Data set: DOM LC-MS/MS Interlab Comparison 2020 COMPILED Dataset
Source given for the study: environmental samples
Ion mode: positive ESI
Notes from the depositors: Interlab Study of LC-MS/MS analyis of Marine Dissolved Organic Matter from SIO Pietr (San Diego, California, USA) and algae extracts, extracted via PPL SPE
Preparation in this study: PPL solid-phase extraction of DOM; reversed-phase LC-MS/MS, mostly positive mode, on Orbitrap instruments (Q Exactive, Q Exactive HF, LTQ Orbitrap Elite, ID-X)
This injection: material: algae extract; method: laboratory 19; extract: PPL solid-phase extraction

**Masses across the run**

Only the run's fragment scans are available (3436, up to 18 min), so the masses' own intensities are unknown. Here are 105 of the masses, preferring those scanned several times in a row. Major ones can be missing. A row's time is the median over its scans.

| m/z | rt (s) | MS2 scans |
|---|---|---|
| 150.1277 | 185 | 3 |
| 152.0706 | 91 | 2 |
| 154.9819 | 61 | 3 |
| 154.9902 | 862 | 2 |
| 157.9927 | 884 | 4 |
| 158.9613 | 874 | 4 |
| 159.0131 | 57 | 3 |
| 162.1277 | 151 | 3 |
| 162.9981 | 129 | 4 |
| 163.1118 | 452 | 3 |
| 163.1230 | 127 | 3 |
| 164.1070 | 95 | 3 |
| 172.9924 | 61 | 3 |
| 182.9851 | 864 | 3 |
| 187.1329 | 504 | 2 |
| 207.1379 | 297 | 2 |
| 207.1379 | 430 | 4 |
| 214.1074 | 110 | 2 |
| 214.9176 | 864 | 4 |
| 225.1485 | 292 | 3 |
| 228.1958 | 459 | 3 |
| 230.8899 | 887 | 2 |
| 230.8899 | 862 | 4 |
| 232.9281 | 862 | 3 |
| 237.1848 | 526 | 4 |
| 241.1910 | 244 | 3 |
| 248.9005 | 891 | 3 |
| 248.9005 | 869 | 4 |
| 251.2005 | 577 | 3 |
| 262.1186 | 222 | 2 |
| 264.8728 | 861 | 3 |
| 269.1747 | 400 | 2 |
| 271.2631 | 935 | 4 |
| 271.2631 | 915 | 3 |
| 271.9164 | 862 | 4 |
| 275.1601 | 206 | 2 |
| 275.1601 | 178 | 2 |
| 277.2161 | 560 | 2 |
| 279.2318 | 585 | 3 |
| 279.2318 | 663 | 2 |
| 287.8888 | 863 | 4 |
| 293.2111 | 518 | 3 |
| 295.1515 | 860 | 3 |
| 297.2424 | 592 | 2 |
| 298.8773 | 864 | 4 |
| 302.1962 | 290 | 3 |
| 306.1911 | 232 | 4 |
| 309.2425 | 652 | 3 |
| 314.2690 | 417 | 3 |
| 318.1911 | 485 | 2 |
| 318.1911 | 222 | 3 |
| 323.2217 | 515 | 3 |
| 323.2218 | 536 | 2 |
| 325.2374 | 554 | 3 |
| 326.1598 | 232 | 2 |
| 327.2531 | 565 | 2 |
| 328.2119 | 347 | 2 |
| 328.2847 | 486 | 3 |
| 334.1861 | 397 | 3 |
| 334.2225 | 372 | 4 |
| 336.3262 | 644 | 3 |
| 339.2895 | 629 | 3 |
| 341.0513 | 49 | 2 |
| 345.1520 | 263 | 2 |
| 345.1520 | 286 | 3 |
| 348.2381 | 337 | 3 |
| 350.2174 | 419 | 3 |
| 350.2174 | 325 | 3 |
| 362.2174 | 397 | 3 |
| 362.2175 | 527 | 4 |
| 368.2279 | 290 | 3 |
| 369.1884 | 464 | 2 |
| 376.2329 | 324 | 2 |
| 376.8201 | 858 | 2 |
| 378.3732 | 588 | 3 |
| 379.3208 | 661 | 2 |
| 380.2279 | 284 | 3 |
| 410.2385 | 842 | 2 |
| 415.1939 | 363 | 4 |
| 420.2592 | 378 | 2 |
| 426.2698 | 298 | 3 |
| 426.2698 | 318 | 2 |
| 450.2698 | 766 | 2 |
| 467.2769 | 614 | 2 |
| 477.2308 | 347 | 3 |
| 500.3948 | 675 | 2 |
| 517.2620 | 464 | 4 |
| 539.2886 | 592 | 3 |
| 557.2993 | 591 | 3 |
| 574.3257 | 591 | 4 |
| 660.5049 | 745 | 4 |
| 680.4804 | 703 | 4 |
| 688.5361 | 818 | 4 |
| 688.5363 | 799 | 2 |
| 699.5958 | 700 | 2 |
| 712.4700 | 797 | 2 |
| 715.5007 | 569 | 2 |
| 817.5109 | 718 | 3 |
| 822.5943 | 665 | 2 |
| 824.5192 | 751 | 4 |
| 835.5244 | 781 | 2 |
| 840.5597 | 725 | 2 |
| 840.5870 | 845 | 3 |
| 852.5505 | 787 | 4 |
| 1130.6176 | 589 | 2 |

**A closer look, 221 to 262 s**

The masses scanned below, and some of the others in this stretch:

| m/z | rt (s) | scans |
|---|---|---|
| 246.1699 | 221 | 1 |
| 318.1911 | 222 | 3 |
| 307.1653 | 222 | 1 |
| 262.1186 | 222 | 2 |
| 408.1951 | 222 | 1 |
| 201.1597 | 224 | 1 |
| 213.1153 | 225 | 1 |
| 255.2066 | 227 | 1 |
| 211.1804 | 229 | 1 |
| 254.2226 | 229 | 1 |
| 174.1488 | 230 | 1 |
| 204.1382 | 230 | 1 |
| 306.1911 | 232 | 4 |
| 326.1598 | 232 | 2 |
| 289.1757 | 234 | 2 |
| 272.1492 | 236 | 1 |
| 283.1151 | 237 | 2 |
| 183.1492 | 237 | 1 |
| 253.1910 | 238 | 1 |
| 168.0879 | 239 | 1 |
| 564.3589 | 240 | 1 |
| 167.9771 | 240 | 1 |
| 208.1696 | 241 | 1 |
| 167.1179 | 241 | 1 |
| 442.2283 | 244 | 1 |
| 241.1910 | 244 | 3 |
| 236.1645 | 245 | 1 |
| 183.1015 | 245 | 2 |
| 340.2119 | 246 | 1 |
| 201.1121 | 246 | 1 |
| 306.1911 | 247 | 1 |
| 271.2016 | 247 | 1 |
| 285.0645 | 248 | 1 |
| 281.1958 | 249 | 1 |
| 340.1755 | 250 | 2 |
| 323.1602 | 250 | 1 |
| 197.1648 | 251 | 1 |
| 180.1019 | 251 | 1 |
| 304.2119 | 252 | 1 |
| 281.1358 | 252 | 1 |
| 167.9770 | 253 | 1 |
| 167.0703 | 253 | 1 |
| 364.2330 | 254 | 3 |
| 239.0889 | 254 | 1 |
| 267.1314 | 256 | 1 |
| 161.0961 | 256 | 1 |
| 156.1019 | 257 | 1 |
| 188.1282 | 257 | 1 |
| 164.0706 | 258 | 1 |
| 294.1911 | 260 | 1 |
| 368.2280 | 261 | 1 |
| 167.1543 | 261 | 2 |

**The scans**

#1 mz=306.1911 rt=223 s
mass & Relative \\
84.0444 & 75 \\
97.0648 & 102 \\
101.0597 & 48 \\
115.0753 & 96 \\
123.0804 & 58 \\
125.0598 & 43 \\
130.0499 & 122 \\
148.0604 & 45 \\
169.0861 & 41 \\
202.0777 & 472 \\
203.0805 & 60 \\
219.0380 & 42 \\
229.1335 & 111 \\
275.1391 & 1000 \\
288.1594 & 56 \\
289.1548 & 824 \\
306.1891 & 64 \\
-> Ion formula probably C14H28NO6+. This spectrum alone may not be enough to confirm it.

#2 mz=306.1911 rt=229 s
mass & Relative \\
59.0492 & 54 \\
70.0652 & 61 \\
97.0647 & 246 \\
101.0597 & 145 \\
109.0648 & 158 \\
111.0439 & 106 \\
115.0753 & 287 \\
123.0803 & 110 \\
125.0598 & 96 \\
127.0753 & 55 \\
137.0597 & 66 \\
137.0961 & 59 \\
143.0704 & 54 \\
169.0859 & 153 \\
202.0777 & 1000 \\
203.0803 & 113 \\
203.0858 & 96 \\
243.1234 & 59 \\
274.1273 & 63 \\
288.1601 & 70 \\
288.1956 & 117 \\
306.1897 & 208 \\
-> Ion formula probably C14H28NO6+. This spectrum alone may not be enough to confirm it.

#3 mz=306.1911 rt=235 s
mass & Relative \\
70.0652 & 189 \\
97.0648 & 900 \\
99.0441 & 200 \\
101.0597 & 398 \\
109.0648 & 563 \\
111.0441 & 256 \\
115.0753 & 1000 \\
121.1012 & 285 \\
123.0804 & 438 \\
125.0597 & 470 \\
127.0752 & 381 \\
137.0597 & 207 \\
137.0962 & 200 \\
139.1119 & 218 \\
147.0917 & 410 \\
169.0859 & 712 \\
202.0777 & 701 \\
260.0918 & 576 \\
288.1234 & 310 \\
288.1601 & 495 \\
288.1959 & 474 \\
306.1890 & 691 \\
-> Ion formula probably C14H28NO6+. This spectrum alone may not be enough to confirm it. Estimated probability 0.64.
Assigned peaks: 97.0648 C6H9O+; 99.0441 C5H7O2+; 101.0597 C5H9O2+; 109.0648 C7H9O+; 111.0441 C6H7O2+; 115.0753 C6H11O2+; 125.0597 C7H9O2+; 127.0752 C7H11O2+; 137.0597 C8H9O2+; 139.1119 C9H15O+; 306.1890 precursor

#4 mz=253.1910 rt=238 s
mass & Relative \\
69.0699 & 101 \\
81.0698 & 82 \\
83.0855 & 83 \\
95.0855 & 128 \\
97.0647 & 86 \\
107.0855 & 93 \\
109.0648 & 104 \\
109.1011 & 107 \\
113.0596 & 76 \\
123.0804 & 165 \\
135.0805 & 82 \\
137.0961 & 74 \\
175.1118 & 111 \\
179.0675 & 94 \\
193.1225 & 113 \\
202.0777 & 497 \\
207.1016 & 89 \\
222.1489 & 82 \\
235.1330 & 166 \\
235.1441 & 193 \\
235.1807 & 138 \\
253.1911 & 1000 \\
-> Ion formula probably C14H25N2O2+. Another ion of the same compound would help confirm this. Estimated probability 0.87.
Assigned peaks: 69.0699 C5H9+; 81.0698 C6H9+; 83.0855 C6H11+; 95.0855 C7H11+; 97.0647 C6H9O+; 107.0855 C8H11+; 109.0648 C7H9O+; 109.1011 C8H13+; 113.0596 C6H9O2+; 135.0805 C9H11O+; 175.1118 C12H15O+; 193.1225 C12H17O2+ loss of C2H8N2; 222.1489 C13H20NO2+ loss of CH5N; 235.1807 C14H23N2O+ loss of H2O; 253.1911 precursor

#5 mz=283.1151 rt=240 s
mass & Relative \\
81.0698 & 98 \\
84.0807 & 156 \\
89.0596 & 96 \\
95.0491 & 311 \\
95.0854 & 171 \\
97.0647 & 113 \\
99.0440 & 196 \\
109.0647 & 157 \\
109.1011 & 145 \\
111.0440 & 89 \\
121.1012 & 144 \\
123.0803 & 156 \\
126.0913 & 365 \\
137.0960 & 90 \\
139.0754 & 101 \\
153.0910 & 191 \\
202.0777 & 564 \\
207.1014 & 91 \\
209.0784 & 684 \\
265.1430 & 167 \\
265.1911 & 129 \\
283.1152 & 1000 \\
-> Fragments with one fitting formula: 153.0910 C9H13O2+, 139.0754 C8H11O2+, 126.0913 C7H12NO+, 111.0440 C6H7O2+, 109.1011 C8H13+, 109.0647 C7H9O+, 99.0440 C5H7O2+, 97.0647 C6H9O+, 95.0854 C7H11+, 95.0491 C6H7O+, 89.0596 C4H9O2+, 84.0807 C5H10N+, 81.0698 C6H9+. Often a marker: 84.0807 (lysine or pipecolate immonium); isomers are possible.

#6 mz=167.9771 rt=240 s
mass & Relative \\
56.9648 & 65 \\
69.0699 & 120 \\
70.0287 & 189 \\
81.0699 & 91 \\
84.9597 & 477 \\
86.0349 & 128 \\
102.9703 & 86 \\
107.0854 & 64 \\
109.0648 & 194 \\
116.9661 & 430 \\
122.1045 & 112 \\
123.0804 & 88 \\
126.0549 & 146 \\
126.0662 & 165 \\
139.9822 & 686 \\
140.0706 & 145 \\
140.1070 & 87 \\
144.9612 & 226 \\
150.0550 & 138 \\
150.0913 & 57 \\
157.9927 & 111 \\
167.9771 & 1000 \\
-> Mass differences fit CO to 139.9822.

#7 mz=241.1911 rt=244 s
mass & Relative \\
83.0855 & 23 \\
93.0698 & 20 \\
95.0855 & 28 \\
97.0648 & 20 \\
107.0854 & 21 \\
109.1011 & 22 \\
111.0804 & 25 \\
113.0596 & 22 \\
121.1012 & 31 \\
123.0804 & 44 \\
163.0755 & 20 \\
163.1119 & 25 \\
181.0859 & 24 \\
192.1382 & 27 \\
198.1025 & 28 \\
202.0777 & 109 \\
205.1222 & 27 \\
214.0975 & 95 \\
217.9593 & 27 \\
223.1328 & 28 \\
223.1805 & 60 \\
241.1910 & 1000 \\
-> Ion formula probably C13H25N2O2+. A better scan would help confirm this. Estimated probability 0.90.
Assigned peaks: 83.0855 C6H11+; 93.0698 C7H9+; 95.0855 C7H11+; 97.0648 C6H9O+; 107.0854 C8H11+; 109.1011 C8H13+; 111.0804 C7H11O+; 113.0596 C6H9O2+; 163.1119 C11H15O+; 192.1382 C12H18NO+; 223.1805 C13H23N2O+ loss of H2O; 241.1910 precursor

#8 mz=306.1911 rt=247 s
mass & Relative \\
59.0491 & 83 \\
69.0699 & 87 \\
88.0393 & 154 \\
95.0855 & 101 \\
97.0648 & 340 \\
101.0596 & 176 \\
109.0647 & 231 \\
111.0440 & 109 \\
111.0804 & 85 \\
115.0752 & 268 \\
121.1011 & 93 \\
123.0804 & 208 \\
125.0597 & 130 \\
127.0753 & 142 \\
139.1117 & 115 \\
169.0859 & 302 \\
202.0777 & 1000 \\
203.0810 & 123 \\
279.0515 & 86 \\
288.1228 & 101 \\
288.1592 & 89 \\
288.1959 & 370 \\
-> Ion formula probably C14H28NO6+. This spectrum alone may not be enough to confirm it. Estimated probability 0.76.
Assigned peaks: 59.0491 C3H7O+; 69.0699 C5H9+; 95.0855 C7H11+; 97.0648 C6H9O+; 101.0596 C5H9O2+; 109.0647 C7H9O+; 111.0440 C6H7O2+; 111.0804 C7H11O+; 115.0752 C6H11O2+; 125.0597 C7H9O2+; 127.0753 C7H11O2+; 139.1117 C9H15O+

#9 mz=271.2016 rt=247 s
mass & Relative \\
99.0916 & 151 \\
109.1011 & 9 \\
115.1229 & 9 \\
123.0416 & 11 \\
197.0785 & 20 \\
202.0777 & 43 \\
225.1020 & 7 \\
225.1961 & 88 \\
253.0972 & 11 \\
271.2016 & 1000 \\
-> Ion C14H27N2O3+, likely [M+H]+ of C14H26N2O3; structure open. Estimated probability 0.83.
Assigned peaks: 99.0916 C5H11N2+; 109.1011 C8H13+; 115.1229 C6H15N2+; 225.1961 C13H25N2O+ loss of CH2O2; 271.2016 precursor

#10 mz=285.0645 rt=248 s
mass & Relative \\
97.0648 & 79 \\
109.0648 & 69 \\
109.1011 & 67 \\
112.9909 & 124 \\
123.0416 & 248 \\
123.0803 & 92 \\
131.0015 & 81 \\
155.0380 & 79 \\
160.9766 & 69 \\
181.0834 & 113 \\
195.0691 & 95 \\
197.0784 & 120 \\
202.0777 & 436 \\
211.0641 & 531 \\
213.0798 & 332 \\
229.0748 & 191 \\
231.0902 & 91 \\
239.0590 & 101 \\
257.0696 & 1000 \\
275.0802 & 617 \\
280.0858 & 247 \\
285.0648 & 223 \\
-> Mass differences fit CO to 257.0696, CH2O2 to 239.0590, C2H2O3 to 211.0641. Fragments with one fitting formula: 109.1011 C8H13+, 109.0648 C7H9O+, 97.0648 C6H9O+.

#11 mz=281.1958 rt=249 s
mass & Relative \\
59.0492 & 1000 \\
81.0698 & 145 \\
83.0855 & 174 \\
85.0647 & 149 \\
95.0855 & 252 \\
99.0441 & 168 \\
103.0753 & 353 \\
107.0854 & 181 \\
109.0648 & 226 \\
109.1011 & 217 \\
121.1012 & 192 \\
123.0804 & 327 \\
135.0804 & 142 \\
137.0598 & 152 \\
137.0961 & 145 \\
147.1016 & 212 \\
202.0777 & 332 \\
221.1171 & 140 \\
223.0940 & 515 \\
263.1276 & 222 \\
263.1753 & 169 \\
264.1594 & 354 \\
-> Ion C13H29O6+, likely [M+H]+ of C13H28O6; structure open. A better scan would help confirm this. Estimated probability 0.92.
Possible structures for C13H28O6 [M+H]+ (probability): 0.06 COCCOCCOCCOCC(C)OCCOC (in silico); 0.05 COCCOCCOCCOCC(C)OCC(C)O (in silico); 0.89 not listed
Assigned peaks: 59.0492 C3H7O+; 81.0698 C6H9+; 83.0855 C6H11+; 85.0647 C5H9O+; 95.0855 C7H11+; 99.0441 C5H7O2+; 103.0753 C5H11O2+; 107.0854 C8H11+; 109.0648 C7H9O+; 109.1011 C8H13+; 135.0804 C9H11O+; 137.0598 C8H9O2+; 147.1016 C7H15O3+

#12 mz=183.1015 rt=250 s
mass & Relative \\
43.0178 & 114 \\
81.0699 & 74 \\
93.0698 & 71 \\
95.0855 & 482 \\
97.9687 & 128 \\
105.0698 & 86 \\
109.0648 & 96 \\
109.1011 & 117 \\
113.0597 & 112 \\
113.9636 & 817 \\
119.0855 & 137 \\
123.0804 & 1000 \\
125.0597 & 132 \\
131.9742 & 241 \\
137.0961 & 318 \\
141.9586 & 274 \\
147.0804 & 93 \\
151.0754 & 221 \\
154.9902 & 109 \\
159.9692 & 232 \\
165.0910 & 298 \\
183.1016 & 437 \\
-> Ion C10H15O3+, likely [M+H]+ of C10H14O3; structure open. Estimated probability 0.78.
Assigned peaks: 43.0178 C2H3O+; 81.0699 C6H9+; 93.0698 C7H9+ loss of C3H6O3; 95.0855 C7H11+ loss of C3H4O3; 105.0698 C8H9+ loss of C2H6O3; 109.0648 C7H9O+ loss of C3H6O2; 109.1011 C8H13+ loss of C2H2O3; 113.0597 C6H9O2+ loss of C4H6O; 119.0855 C9H11+ loss of CH2O2 + H2O; 125.0597 C7H9O2+ loss of C3H6O; 147.0804 C10H11O+ loss of 2 H2O; 151.0754 C9H11O2+ loss of CH4O; 165.0910 C10H13O2+ loss of H2O; 183.1016 precursor

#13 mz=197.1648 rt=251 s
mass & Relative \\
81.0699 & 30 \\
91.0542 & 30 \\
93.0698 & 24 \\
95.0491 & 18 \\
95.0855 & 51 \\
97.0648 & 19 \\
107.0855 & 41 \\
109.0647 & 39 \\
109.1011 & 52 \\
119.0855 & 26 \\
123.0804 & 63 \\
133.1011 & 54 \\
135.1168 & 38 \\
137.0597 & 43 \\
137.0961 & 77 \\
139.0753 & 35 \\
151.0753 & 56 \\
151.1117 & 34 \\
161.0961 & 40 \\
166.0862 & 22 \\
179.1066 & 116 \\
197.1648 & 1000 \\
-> Ion formula probably C11H21N2O+. Estimated probability 0.65.
Assigned peaks: 81.0699 C6H9+; 91.0542 C7H7+; 93.0698 C7H9+; 95.0491 C6H7O+; 95.0855 C7H11+; 97.0648 C6H9O+; 107.0855 C8H11+ loss of C3H10N2O; 109.0647 C7H9O+ loss of C4H12N2; 109.1011 C8H13+ loss of C3H8N2O; 119.0855 C9H11+; 133.1011 C10H13+; 135.1168 C10H15+ loss of CH6N2O; 151.1117 C10H15O+ loss of CH6N2; 197.1648 precursor

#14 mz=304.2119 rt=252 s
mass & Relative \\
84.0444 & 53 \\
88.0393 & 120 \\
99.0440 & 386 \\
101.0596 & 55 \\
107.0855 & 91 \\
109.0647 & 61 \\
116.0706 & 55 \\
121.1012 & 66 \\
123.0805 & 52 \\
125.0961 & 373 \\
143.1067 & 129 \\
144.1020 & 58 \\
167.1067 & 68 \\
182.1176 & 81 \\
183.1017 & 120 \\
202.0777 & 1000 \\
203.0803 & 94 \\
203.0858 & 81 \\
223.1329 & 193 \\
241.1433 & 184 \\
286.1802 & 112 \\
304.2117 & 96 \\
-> Ion formula probably C15H30NO5+. This spectrum alone may not be enough to confirm it. Estimated probability 0.74.
Assigned peaks: 99.0440 C5H7O2+; 101.0596 C5H9O2+; 107.0855 C8H11+; 109.0647 C7H9O+; 143.1067 C8H15O2+; 167.1067 C10H15O2+; 223.1329 C13H19O3+; 241.1433 C13H21O4+; 304.2117 precursor

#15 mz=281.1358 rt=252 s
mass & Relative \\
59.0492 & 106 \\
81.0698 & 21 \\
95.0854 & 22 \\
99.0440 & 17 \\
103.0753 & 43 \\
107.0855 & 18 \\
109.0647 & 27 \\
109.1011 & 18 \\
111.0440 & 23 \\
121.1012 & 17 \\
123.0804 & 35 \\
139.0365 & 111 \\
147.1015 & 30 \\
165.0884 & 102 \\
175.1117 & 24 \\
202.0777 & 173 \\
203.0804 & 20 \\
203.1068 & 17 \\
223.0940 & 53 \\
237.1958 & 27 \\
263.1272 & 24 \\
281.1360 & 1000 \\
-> Ion C13H22NaO5+, likely [M+Na]+ of C13H22O5; structure open. Another ion of the same compound would help confirm this. Estimated probability 0.79.
Assigned peaks: 59.0492 C3H7O+; 81.0698 C6H9+; 95.0854 C7H11+; 99.0440 C5H7O2+; 103.0753 C5H11O2+; 107.0855 C8H11+; 109.0647 C7H9O+; 109.1011 C8H13+; 111.0440 C6H7O2+; 139.0365 C5H8NaO3+; 147.1015 C7H15O3+; 165.0884 C8H14NaO2+; 175.1117 C12H15O+; 203.1068 C13H15O2+; 223.0940 C10H16NaO4+ loss of C3H6O; 281.1360 precursor

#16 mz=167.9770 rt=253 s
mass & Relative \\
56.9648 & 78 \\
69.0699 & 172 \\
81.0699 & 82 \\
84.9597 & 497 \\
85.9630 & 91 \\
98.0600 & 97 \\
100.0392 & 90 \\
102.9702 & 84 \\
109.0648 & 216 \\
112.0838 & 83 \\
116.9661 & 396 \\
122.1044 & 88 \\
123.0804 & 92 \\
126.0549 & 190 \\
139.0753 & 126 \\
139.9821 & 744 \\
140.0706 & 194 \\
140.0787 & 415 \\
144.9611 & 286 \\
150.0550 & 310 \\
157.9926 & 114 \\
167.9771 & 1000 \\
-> Mass differences fit CO to 139.9821.

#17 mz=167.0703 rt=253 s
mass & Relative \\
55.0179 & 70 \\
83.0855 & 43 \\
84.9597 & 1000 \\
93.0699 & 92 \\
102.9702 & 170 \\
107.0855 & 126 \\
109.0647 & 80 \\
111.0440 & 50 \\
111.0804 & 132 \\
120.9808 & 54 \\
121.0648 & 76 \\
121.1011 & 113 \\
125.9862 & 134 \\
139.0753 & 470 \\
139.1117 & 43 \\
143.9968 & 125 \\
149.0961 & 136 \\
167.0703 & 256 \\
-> Ion formula C9H11O3+; adduct and structure open. Some main peaks are unassigned, so the spectrum may be mixed.

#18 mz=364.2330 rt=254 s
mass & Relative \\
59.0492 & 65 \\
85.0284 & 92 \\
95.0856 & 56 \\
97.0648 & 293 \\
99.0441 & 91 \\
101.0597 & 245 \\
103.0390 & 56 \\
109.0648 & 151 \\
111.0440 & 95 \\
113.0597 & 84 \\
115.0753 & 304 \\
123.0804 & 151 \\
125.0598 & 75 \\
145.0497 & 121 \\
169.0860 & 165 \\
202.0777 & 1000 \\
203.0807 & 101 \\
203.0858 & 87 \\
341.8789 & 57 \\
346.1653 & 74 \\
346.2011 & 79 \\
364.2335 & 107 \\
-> Ion formula probably C17H34NO7+. Estimated probability 0.62.
Assigned peaks: 59.0492 C3H7O+; 85.0284 C4H5O2+; 95.0856 C7H11+; 97.0648 C6H9O+; 99.0441 C5H7O2+; 101.0597 C5H9O2+; 103.0390 C4H7O3+; 109.0648 C7H9O+; 111.0440 C6H7O2+; 113.0597 C6H9O2+; 115.0753 C6H11O2+; 125.0598 C7H9O2+; 145.0497 C6H9O4+; 169.0860 C9H13O3+; 364.2335 precursor

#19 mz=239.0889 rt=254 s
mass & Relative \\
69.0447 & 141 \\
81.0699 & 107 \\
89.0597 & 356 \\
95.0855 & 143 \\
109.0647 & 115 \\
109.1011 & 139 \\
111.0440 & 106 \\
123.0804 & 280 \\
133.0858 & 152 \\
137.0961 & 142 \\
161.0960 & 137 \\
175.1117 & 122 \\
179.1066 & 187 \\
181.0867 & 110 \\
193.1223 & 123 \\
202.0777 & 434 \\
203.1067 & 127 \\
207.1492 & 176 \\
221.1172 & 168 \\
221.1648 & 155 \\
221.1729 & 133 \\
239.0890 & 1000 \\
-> Ion C10H16NaO5+, likely [M+Na]+ of C10H16O5; structure open. A better scan would help confirm this. Estimated probability 0.87.
Assigned peaks: 81.0699 C6H9+; 89.0597 C4H9O2+; 95.0855 C7H11+; 109.0647 C7H9O+; 109.1011 C8H13+; 111.0440 C6H7O2+; 133.0858 C6H13O3+; 181.0867 C10H13O3+; 239.0890 precursor

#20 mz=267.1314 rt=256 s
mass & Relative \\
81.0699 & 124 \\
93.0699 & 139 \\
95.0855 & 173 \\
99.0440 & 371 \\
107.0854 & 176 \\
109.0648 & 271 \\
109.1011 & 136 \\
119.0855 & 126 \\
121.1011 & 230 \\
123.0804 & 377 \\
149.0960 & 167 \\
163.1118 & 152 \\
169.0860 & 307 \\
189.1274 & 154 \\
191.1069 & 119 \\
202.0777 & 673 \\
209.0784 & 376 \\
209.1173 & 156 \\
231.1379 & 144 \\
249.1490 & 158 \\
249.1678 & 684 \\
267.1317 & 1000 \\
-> Ion formula probably C11H20N2NaO4+. Another ion of the same compound would help confirm this. Estimated probability 0.76.
Assigned peaks: 81.0699 C6H9+; 93.0699 C7H9+; 95.0855 C7H11+; 99.0440 C5H7O2+; 107.0854 C8H11+; 109.0648 C7H9O+; 109.1011 C8H13+; 119.0855 C9H11+; 149.0960 C10H13O+; 169.0860 C9H13O3+ loss of C2H7N2NaO; 209.0784 C9H14NaO4+ loss of C2H6N2; 267.1317 precursor

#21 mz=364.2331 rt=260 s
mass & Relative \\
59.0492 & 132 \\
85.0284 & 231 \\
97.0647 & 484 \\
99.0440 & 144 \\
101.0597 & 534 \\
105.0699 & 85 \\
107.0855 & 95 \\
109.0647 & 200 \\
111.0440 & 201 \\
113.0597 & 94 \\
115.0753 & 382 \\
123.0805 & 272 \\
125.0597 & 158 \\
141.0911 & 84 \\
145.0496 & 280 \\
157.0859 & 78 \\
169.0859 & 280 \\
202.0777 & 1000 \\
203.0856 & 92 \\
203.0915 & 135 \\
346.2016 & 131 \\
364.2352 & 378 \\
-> Ion formula probably C17H34NO7+. Estimated probability 0.62.
Assigned peaks: 59.0492 C3H7O+; 85.0284 C4H5O2+; 97.0647 C6H9O+; 99.0440 C5H7O2+; 101.0597 C5H9O2+; 105.0699 C8H9+; 107.0855 C8H11+; 109.0647 C7H9O+; 111.0440 C6H7O2+; 113.0597 C6H9O2+; 115.0753 C6H11O2+; 125.0597 C7H9O2+; 141.0911 C8H13O2+; 145.0496 C6H9O4+; 157.0859 C8H13O3+; 169.0859 C9H13O3+; 203.0915 C9H15O5+; 364.2352 precursor

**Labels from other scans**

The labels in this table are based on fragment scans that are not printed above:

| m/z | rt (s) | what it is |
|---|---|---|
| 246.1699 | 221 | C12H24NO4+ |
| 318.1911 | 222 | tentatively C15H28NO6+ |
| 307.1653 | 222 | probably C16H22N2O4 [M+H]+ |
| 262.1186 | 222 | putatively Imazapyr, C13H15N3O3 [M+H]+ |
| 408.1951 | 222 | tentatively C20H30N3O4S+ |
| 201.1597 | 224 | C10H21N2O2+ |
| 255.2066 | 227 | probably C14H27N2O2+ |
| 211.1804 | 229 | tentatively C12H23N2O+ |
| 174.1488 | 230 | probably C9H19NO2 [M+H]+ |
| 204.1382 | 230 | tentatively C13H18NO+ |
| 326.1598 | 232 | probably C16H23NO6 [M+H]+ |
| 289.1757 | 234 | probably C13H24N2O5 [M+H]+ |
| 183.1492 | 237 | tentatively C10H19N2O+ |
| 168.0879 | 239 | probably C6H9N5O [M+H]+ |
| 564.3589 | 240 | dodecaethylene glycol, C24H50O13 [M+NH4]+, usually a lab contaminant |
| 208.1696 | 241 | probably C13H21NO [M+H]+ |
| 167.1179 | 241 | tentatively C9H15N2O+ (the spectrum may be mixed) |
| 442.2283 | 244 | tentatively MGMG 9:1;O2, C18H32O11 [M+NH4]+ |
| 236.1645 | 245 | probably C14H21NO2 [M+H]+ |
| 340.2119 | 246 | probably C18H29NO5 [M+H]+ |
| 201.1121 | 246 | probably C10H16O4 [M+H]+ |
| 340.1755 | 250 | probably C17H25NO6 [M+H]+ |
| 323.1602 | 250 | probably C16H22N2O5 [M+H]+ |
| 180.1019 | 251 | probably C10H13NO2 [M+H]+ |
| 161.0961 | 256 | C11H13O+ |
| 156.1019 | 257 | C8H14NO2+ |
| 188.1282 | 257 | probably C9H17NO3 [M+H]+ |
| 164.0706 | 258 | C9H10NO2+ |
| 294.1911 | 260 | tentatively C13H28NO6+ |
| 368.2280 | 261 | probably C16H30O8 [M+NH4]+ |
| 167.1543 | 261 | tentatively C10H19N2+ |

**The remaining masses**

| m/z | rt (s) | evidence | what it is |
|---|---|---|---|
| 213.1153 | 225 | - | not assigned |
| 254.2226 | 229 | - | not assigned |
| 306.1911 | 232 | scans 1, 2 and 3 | tentatively C14H28NO6+ |
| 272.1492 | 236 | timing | probably [M+H-NH3]+ of the molecule that gives 289.1757 (C13H24N2O5) |
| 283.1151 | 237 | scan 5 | not assigned |
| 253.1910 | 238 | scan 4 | tentatively C14H25N2O2+ |
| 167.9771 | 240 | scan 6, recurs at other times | not assigned (perhaps background, or a peak's tail) |
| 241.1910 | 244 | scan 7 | tentatively C13H25N2O2+ |
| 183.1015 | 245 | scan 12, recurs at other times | probably C10H14O3 [M+H]+ (perhaps background, or a peak's tail) |
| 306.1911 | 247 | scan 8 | tentatively C14H28NO6+ |
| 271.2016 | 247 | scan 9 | probably C14H26N2O3 [M+H]+ |
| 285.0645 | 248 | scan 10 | not assigned |
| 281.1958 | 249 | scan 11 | probably C13H28O6 [M+H]+ |
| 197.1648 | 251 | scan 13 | tentatively C11H21N2O+ |
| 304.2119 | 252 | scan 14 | tentatively C15H30NO5+ |
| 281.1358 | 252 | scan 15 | probably C13H22O5 [M+Na]+ |
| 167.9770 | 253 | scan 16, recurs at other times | not assigned (perhaps background, or a peak's tail) |
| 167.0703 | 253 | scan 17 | probably C9H11O3+ (the spectrum may be mixed) |
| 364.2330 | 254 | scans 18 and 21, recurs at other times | tentatively C17H34NO7+ (perhaps background, or a peak's tail) |
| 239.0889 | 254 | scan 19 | probably C10H16O5 [M+Na]+ |
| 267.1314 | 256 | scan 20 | tentatively C11H20N2NaO4+ |

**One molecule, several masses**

- At 234 s, 2 masses probably come from one molecule, C13H24N2O5: 289.1757 [M+H]+ and 272.1492 [M+H-NH3]+.